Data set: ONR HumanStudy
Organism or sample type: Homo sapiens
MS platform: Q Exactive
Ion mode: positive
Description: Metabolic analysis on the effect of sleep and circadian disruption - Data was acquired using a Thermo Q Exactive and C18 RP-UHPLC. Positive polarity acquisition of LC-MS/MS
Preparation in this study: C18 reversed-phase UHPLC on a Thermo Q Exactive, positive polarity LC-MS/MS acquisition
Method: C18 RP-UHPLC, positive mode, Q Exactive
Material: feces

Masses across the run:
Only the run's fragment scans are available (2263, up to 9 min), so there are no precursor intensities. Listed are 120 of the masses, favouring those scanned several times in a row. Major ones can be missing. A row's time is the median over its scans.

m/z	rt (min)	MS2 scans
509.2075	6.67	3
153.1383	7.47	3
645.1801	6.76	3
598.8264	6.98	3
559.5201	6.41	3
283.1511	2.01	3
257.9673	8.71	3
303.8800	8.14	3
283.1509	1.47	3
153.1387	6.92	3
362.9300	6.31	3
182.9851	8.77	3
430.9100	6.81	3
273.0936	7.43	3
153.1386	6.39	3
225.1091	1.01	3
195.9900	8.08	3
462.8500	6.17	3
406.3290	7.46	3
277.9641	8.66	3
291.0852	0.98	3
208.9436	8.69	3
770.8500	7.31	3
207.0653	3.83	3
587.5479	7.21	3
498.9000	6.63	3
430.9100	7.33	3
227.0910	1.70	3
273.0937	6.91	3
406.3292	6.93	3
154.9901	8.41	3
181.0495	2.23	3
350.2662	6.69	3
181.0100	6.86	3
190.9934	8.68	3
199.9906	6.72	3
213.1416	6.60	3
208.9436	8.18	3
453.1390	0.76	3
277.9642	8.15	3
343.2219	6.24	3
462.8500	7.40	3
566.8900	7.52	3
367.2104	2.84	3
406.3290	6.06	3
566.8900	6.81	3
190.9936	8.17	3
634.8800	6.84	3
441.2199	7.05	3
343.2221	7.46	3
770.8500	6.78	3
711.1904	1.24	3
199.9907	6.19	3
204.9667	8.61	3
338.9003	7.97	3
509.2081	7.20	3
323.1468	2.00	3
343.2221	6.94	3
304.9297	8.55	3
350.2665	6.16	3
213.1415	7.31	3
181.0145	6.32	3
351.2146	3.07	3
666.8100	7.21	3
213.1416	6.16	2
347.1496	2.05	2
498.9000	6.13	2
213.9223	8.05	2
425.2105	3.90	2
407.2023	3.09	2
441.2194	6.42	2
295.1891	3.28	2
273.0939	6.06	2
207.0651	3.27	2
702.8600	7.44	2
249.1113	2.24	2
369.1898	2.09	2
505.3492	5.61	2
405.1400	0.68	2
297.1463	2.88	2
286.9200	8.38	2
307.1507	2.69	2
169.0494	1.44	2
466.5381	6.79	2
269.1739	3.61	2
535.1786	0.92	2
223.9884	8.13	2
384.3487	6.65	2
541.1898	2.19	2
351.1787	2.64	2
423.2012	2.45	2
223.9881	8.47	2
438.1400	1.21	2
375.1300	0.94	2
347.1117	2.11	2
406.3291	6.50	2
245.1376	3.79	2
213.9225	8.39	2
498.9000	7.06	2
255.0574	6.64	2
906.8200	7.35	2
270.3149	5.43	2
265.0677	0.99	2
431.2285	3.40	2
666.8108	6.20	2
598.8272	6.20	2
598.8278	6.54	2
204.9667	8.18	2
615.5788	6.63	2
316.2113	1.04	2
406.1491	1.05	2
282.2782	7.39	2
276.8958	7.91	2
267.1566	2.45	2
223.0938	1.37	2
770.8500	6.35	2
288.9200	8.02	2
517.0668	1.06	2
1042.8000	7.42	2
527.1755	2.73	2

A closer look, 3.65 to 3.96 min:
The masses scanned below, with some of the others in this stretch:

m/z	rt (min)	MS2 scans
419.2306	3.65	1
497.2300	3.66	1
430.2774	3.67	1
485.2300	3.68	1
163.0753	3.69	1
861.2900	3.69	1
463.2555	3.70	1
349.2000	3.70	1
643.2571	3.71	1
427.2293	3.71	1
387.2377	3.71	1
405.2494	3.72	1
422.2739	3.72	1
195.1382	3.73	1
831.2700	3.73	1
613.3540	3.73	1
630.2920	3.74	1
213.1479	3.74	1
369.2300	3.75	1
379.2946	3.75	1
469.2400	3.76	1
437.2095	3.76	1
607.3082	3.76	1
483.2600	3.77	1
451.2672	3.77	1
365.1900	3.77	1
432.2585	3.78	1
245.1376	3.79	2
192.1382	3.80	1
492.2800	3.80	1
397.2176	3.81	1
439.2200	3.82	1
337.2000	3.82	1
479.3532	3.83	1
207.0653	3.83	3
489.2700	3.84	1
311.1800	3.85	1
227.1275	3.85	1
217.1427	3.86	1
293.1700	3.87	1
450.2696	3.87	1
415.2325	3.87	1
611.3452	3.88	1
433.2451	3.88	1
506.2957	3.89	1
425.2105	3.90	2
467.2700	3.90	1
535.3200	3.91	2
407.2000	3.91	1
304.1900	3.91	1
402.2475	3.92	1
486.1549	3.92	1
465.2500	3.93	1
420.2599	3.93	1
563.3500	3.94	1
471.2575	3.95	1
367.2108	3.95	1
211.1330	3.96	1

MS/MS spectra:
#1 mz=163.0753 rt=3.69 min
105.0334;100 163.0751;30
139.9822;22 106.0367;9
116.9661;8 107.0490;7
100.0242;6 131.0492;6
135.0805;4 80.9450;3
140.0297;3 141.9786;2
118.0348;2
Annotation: The ion is C10H11O2+. Estimated probability 1.00.
Peak formulas, by exact mass:
105.0334 = C7H5O+
107.0490 = C7H7O+
131.0492 = C9H7O+
135.0805 = C9H11O+
163.0751 = precursor
Chance of each structure for C10H10O2 [M+H]+:
0.48 Allyl benzoate, C=CCOC(=O)c1ccccc1
0.17 Benzoylacetone, CC(=O)CC(=O)c1ccccc1
0.35 not listed

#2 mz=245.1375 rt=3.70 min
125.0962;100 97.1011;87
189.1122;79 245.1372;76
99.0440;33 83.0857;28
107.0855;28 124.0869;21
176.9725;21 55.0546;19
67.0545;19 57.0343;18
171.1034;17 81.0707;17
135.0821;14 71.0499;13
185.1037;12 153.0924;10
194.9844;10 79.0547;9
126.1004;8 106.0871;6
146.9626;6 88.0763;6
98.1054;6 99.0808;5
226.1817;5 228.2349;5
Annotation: The ion is C12H21O5+. Estimated probability 1.00.
Peak formulas, by exact mass:
55.0546 = C4H7+
57.0343 = C3H5O+
67.0545 = C5H7+
71.0499 = C4H7O+
79.0547 = C6H7+
81.0707 = C6H9+
83.0857 = C6H11+
97.1011 = C7H13+
99.0440 = C5H7O2+
99.0808 = C6H11O+
107.0855 = C8H11+
125.0962 = C8H13O+
189.1122 = C9H17O4+
245.1372 = precursor

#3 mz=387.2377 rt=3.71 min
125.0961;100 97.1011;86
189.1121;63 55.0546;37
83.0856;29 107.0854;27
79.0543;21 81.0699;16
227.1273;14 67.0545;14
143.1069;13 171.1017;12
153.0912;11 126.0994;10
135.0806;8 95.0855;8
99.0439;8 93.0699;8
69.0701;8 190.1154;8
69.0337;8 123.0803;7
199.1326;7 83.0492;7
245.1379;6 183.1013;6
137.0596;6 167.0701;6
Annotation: The ion is C20H35O7+. Estimated probability 1.00.
Peak formulas, by exact mass:
55.0546 = C4H7+
67.0545 = C5H7+
69.0337 = C4H5O+
69.0701 = C5H9+
79.0543 = C6H7+
81.0699 = C6H9+
83.0492 = C5H7O+
83.0856 = C6H11+
93.0699 = C7H9+
95.0855 = C7H11+
97.1011 = C7H13+
99.0439 = C5H7O2+
107.0854 = C8H11+
123.0803 = C8H11O+
125.0961 = C8H13O+
135.0806 = C9H11O+
137.0596 = C8H9O2+
143.1069 = C8H15O2+
153.0912 = C9H13O2+
167.0701 = C9H11O3+
171.1017 = C9H15O3+
183.1013 = C10H15O3+
189.1121 = C9H17O4+
199.1326 = C11H19O3+
227.1273 = C12H19O4+
245.1379 = C12H21O5+

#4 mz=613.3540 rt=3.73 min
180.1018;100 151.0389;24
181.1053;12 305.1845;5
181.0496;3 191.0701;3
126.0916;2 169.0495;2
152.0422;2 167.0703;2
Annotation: The ion is C33H49N4O7+. Estimated probability 0.92. Likely class: Tetrapyrroles and derivatives.
Peak formulas, by exact mass:
151.0389 = C8H7O3+
180.1018 = C10H14NO2+
305.1845 = C17H25N2O3+

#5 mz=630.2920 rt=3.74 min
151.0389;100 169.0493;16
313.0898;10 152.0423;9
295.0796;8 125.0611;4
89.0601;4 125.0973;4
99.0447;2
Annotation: Likely formula C33H40O11 ([M+NH4]+, ion C33H44NO11+). Estimated probability 0.91.
Peak formulas, by exact mass:
151.0389 = C8H7O3+
169.0493 = C8H9O4+
295.0796 = C14H15O7+
313.0898 = C14H17O8+

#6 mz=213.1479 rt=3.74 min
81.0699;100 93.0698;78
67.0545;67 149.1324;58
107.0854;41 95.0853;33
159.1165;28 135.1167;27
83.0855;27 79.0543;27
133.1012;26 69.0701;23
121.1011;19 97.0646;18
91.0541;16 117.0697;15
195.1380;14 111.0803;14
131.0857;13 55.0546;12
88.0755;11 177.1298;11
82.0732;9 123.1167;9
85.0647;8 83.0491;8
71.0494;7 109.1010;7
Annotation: The ion is C12H21O3+. Estimated probability 1.00.
Peak formulas, by exact mass:
55.0546 = C4H7+
67.0545 = C5H7+
69.0701 = C5H9+
71.0494 = C4H7O+
79.0543 = C6H7+
81.0699 = C6H9+
83.0491 = C5H7O+
83.0855 = C6H11+
85.0647 = C5H9O+
91.0541 = C7H7+
93.0698 = C7H9+
95.0853 = C7H11+
97.0646 = C6H9O+
107.0854 = C8H11+
109.1010 = C8H13+
111.0803 = C7H11O+
117.0697 = C9H9+
121.1011 = C9H13+
123.1167 = C9H15+
131.0857 = C10H11+
133.1012 = C10H13+
135.1167 = C10H15+
149.1324 = C11H17+
159.1165 = C12H15+
195.1380 = C12H19O2+

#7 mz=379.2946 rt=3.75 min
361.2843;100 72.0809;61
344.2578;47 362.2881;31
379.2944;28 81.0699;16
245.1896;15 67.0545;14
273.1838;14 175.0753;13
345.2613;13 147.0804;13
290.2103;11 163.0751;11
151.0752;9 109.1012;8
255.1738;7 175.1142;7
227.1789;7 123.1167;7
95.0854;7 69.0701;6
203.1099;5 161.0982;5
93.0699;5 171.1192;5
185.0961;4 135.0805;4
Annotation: Likely formula C22H38N2O3 ([M+H]+, ion C22H39N2O3+). Estimated probability 0.89.
Peak formulas, by exact mass:
67.0545 = C5H7+
69.0701 = C5H9+
72.0809 = C4H10N+
81.0699 = C6H9+
93.0699 = C7H9+
95.0854 = C7H11+
109.1012 = C8H13+
123.1167 = C9H15+
135.0805 = C9H11O+
147.0804 = C10H11O+
151.0752 = C9H11O2+
163.0751 = C10H11O2+
175.0753 = C11H11O2+
185.0961 = C13H13O+
245.1896 = C17H25O+
290.2103 = C18H28NO2+
344.2578 = C22H34NO2+
361.2843 = C22H37N2O2+
379.2944 = precursor

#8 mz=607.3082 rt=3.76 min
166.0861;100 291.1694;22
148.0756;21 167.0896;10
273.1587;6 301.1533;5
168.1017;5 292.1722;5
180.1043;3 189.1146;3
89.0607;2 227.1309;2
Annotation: Ion formula probably C33H43N4O7+. Estimated probability 0.88. Likely class: Tetrapyrroles and derivatives.
Peak formulas, by exact mass:
148.0756 = C9H10NO+
166.0861 = C9H12NO2+
168.1017 = C9H14NO2+
273.1587 = C16H21N2O2+
291.1694 = C16H23N2O3+
301.1533 = C17H21N2O3+

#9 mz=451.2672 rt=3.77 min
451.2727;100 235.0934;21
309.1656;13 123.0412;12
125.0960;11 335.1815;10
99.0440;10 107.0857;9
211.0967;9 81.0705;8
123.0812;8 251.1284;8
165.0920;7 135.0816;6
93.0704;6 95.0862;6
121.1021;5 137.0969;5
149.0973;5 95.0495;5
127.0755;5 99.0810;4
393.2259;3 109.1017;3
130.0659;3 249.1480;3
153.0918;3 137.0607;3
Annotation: By mass alone: 153.0918 C9H13O2+, 137.0969 C9H13O+, 130.0659 C9H8N+, 127.0755 C7H11O2+, 123.0812 C8H11O+, 121.1021 C9H13+, 109.1017 C8H13+, 107.0857 C8H11+, 99.0810 C6H11O+, 95.0862 C7H11+, 95.0495 C6H7O+, 93.0704 C7H9+, 81.0705 C6H9+. Formula: undetermined. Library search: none.

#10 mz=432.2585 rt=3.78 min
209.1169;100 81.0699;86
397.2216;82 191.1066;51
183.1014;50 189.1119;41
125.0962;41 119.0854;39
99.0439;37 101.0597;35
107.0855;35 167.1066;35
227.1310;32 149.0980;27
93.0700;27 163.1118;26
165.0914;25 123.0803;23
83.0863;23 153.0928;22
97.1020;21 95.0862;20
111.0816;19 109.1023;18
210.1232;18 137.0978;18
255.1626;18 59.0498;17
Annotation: The ion is C21H38NO8+. Estimated probability 1.00.
Peak formulas, by exact mass:
59.0498 = C3H7O+
81.0699 = C6H9+
83.0863 = C6H11+
93.0700 = C7H9+
95.0862 = C7H11+
97.1020 = C7H13+
99.0439 = C5H7O2+
101.0597 = C5H9O2+
107.0855 = C8H11+
119.0854 = C9H11+
123.0803 = C8H11O+
125.0962 = C8H13O+
163.1118 = C11H15O+
165.0914 = C10H13O2+
167.1066 = C10H15O2+
183.1014 = C10H15O3+
189.1119 = C9H17O4+
191.1066 = C12H15O2+
209.1169 = C12H17O3+
227.1310 = C15H17NO+•
397.2216 = C21H33O7+

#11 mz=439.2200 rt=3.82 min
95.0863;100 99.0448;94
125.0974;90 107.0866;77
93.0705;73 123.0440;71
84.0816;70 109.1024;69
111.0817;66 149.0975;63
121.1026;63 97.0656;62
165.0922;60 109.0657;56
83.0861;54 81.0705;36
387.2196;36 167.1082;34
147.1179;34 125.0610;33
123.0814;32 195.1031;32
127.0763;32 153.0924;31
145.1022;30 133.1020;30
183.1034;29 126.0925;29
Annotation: By mass alone: 133.1020 C10H13+, 127.0763 C7H11O2+, 123.0814 C8H11O+, 109.0657 C7H9O+, 99.0448 C5H7O2+, 97.0656 C6H9O+, 95.0863 C7H11+, 93.0705 C7H9+, 84.0816 C5H10N+, 83.0861 C6H11+, 81.0705 C6H9+. Commonly read as 84.0816 (lysine or pipecolate immonium), though other structures fit. Formula: undetermined. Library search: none.

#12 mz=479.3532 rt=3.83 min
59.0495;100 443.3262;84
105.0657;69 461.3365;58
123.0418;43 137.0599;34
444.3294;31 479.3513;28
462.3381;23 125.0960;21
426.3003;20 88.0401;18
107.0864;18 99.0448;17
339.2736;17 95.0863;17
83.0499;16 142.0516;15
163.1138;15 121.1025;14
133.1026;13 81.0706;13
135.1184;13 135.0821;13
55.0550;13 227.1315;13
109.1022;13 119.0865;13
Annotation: By mass alone: 119.0865 C9H11+, 107.0864 C8H11+, 105.0657 C3H9N2O2+, 99.0448 C5H7O2+, 95.0863 C7H11+, 88.0401 C3H6NO2+, 83.0499 C5H7O+, 81.0706 C6H9+, 59.0495 C3H7O+, 55.0550 C4H7+. Formula: undetermined. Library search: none.

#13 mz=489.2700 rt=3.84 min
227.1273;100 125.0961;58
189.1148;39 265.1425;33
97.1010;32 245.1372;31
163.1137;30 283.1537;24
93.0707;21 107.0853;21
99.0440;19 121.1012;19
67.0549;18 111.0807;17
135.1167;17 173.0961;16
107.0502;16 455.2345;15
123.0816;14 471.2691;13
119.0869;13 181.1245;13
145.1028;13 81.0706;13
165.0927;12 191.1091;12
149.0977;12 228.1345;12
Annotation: The ion is C24H41O10+. Estimated probability 0.98.
Peak formulas, by exact mass:
67.0549 = C5H7+
81.0706 = C6H9+
93.0707 = C7H9+
97.1010 = C7H13+
99.0440 = C5H7O2+
107.0853 = C8H11+
111.0807 = C7H11O+
121.1012 = C9H13+
125.0961 = C8H13O+
135.1167 = C10H15+
173.0961 = C12H13O+
227.1273 = C12H19O4+
245.1372 = C12H21O5+
265.1425 = C15H21O4+
283.1537 = C15H23O5+

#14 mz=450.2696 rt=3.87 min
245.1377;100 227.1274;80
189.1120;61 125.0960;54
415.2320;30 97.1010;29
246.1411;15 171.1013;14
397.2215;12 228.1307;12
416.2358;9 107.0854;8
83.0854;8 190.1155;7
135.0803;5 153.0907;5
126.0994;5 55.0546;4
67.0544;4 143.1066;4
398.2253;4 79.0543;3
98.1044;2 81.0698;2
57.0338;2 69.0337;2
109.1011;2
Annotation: Ion formula probably C21H40NO9+.
Peak formulas, by exact mass:
55.0546 = C4H7+
67.0544 = C5H7+
83.0854 = C6H11+
97.1010 = C7H13+
107.0854 = C8H11+
125.0960 = C8H13O+
135.0803 = C9H11O+
143.1066 = C8H15O2+
153.0907 = C9H13O2+
171.1013 = C9H15O3+
189.1120 = C9H17O4+
227.1274 = C12H19O4+
245.1377 = C12H21O5+
397.2215 = C21H33O7+
415.2320 = C21H35O8+

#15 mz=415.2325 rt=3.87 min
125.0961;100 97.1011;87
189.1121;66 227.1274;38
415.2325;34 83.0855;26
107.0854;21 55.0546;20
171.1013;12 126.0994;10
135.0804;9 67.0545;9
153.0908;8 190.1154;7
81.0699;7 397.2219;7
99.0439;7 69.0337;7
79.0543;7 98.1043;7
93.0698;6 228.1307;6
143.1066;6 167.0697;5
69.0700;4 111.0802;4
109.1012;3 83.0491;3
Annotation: The ion is C21H35O8+. Estimated probability 0.94.
Peak formulas, by exact mass:
55.0546 = C4H7+
67.0545 = C5H7+
69.0337 = C4H5O+
69.0700 = C5H9+
79.0543 = C6H7+
81.0699 = C6H9+
83.0855 = C6H11+
93.0698 = C7H9+
97.1011 = C7H13+
99.0439 = C5H7O2+
107.0854 = C8H11+
111.0802 = C7H11O+
125.0961 = C8H13O+
135.0804 = C9H11O+
143.1066 = C8H15O2+
153.0908 = C9H13O2+
167.0697 = C9H11O3+
171.1013 = C9H15O3+
189.1121 = C9H17O4+
227.1274 = C12H19O4+
397.2219 = C21H33O7+
415.2325 = precursor

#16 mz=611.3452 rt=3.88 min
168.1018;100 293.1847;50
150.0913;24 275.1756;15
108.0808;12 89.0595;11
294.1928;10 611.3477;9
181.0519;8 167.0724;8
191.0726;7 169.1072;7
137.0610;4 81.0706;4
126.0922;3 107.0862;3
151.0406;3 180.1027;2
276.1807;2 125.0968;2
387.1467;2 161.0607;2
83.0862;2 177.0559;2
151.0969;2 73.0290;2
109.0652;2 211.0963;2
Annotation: Ion formula probably C33H47N4O7+. Estimated probability 0.85. Likely class: Tetrapyrroles and derivatives.
Peak formulas, by exact mass:
108.0808 = C7H10N+
150.0913 = C9H12NO+
168.1018 = C9H14NO2+
275.1756 = C16H23N2O2+
293.1847 = C16H25N2O3+
611.3477 = precursor

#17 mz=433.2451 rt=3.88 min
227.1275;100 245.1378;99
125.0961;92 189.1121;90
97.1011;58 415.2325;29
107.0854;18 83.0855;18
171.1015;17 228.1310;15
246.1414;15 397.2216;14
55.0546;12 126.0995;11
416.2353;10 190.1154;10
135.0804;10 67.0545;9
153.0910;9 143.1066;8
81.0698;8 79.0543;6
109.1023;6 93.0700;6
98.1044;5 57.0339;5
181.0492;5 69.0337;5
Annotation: Ion formula probably C21H37O9+.
Peak formulas, by exact mass:
55.0546 = C4H7+
57.0339 = C3H5O+
67.0545 = C5H7+
69.0337 = C4H5O+
79.0543 = C6H7+
81.0698 = C6H9+
83.0855 = C6H11+
93.0700 = C7H9+
97.1011 = C7H13+
107.0854 = C8H11+
125.0961 = C8H13O+
135.0804 = C9H11O+
143.1066 = C8H15O2+
153.0910 = C9H13O2+
171.1015 = C9H15O3+
181.0492 = C9H9O4+
189.1121 = C9H17O4+
227.1275 = C12H19O4+
245.1378 = C12H21O5+
397.2216 = C21H33O7+
415.2325 = C21H35O8+

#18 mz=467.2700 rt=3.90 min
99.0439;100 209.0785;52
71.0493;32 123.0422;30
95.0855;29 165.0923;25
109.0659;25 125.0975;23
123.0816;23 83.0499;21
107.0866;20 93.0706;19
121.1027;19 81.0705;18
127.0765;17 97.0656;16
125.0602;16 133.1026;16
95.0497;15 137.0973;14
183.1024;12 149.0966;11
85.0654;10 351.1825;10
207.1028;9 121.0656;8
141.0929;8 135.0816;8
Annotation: By mass alone: 149.0966 C10H13O+, 125.0602 C7H9O2+, 121.0656 C8H9O+, 97.0656 C6H9O+, 95.0855 C7H11+, 95.0497 C6H7O+, 93.0706 C7H9+, 85.0654 C5H9O+, 83.0499 C5H7O+, 81.0705 C6H9+. Formula: undetermined. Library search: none.

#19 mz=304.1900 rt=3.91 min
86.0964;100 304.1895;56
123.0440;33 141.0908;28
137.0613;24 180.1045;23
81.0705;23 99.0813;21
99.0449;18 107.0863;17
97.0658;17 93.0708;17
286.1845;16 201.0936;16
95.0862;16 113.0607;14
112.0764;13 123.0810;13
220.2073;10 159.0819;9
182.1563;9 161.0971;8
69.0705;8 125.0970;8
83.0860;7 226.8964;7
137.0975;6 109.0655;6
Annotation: The ion is C18H26NO3+. Estimated probability 0.97.
Peak formulas, by exact mass:
69.0705 = C5H9+
81.0705 = C6H9+
83.0860 = C6H11+
86.0964 = C5H12N+
93.0708 = C7H9+
95.0862 = C7H11+
99.0449 = C5H7O2+
99.0813 = C6H11O+
107.0863 = C8H11+
109.0655 = C7H9O+
112.0764 = C6H10NO+
113.0607 = C6H9O2+
123.0440 = C7H7O2+
123.0810 = C8H11O+
125.0970 = C8H13O+
141.0908 = C8H13O2+
304.1895 = precursor

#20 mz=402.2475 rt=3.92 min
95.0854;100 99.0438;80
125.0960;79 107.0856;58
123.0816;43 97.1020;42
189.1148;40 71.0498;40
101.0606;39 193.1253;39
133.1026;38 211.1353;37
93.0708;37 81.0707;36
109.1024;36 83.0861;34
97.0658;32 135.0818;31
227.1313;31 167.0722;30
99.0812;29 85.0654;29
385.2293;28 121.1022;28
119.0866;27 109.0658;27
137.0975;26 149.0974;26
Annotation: Ion formula probably C20H36NO7+. Another ion of the same compound would help confirm this. Estimated probability 0.84.
Peak formulas, by exact mass:
71.0498 = C4H7O+
81.0707 = C6H9+
83.0861 = C6H11+
85.0654 = C5H9O+
93.0708 = C7H9+
95.0854 = C7H11+
97.0658 = C6H9O+
97.1020 = C7H13+
99.0438 = C5H7O2+
99.0812 = C6H11O+
101.0606 = C5H9O2+
107.0856 = C8H11+
109.0658 = C7H9O+
125.0960 = C8H13O+
167.0722 = C12H9N+•
189.1148 = C12H15NO+•
211.1353 = C15H17N+•

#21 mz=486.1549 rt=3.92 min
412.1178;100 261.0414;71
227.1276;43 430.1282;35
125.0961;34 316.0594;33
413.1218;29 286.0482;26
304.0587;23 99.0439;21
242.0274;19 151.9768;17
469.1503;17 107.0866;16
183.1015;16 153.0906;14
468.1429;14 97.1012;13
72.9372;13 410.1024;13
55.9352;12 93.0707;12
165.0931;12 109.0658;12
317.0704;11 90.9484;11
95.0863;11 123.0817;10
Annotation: Neutral losses: H2O to 468.1429. By mass alone: 97.1012 C7H13+, 95.0863 C7H11+, 93.0707 C7H9+. Formula: undetermined. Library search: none.

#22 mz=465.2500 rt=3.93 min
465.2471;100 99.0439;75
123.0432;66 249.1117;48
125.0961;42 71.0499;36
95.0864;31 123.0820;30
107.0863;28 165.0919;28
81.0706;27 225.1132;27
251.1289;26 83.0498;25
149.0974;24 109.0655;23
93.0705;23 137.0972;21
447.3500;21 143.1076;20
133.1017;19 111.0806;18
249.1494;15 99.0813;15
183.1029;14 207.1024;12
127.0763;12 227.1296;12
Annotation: By mass alone: 165.0919 C10H13O2+, 143.1076 C8H15O2+, 133.1017 C10H13+, 127.0763 C7H11O2+, 111.0806 C7H11O+, 109.0655 C7H9O+, 107.0863 C8H11+, 99.0813 C6H11O+, 95.0864 C7H11+, 93.0705 C7H9+, 83.0498 C5H7O+, 81.0706 C6H9+, 71.0499 C4H7O+. Formula: undetermined. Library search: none.

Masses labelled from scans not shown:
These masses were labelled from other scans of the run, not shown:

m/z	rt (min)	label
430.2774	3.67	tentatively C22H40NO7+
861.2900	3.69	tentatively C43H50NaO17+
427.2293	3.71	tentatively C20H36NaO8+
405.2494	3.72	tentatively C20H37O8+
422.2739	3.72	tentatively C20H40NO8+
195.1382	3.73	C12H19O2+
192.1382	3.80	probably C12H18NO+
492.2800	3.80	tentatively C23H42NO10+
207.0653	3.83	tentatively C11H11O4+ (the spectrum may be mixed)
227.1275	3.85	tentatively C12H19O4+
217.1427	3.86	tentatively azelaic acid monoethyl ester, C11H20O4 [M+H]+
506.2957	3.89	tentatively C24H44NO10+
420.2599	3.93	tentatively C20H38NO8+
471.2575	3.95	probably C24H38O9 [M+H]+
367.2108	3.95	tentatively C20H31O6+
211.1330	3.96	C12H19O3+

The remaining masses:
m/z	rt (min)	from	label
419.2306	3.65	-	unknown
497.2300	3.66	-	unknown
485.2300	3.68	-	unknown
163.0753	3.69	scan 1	C10H11O2+
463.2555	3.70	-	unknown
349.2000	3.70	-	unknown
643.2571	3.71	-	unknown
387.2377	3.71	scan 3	C20H35O7+
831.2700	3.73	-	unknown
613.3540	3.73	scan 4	C33H49N4O7+
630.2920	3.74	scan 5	probably C33H40O11 [M+NH4]+
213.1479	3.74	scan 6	C12H21O3+
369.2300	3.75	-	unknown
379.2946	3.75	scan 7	probably C22H38N2O3 [M+H]+
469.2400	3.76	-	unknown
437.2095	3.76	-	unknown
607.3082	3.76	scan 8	tentatively C33H43N4O7+
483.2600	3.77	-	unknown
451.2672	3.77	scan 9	unknown
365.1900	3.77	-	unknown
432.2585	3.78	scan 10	C21H38NO8+
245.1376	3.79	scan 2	C12H21O5+
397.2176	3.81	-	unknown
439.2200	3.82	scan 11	unknown
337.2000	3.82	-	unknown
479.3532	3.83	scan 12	unknown
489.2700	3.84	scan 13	C24H41O10+
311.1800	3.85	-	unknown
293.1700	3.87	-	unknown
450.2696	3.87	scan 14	tentatively C21H40NO9+
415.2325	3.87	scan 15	C21H35O8+
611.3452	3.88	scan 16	tentatively C33H47N4O7+
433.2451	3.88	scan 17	tentatively C21H37O9+
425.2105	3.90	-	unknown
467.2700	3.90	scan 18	unknown
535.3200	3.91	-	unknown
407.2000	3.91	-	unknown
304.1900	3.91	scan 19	C18H26NO3+
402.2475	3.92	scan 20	tentatively C20H36NO7+
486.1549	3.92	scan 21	unknown
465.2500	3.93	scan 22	unknown
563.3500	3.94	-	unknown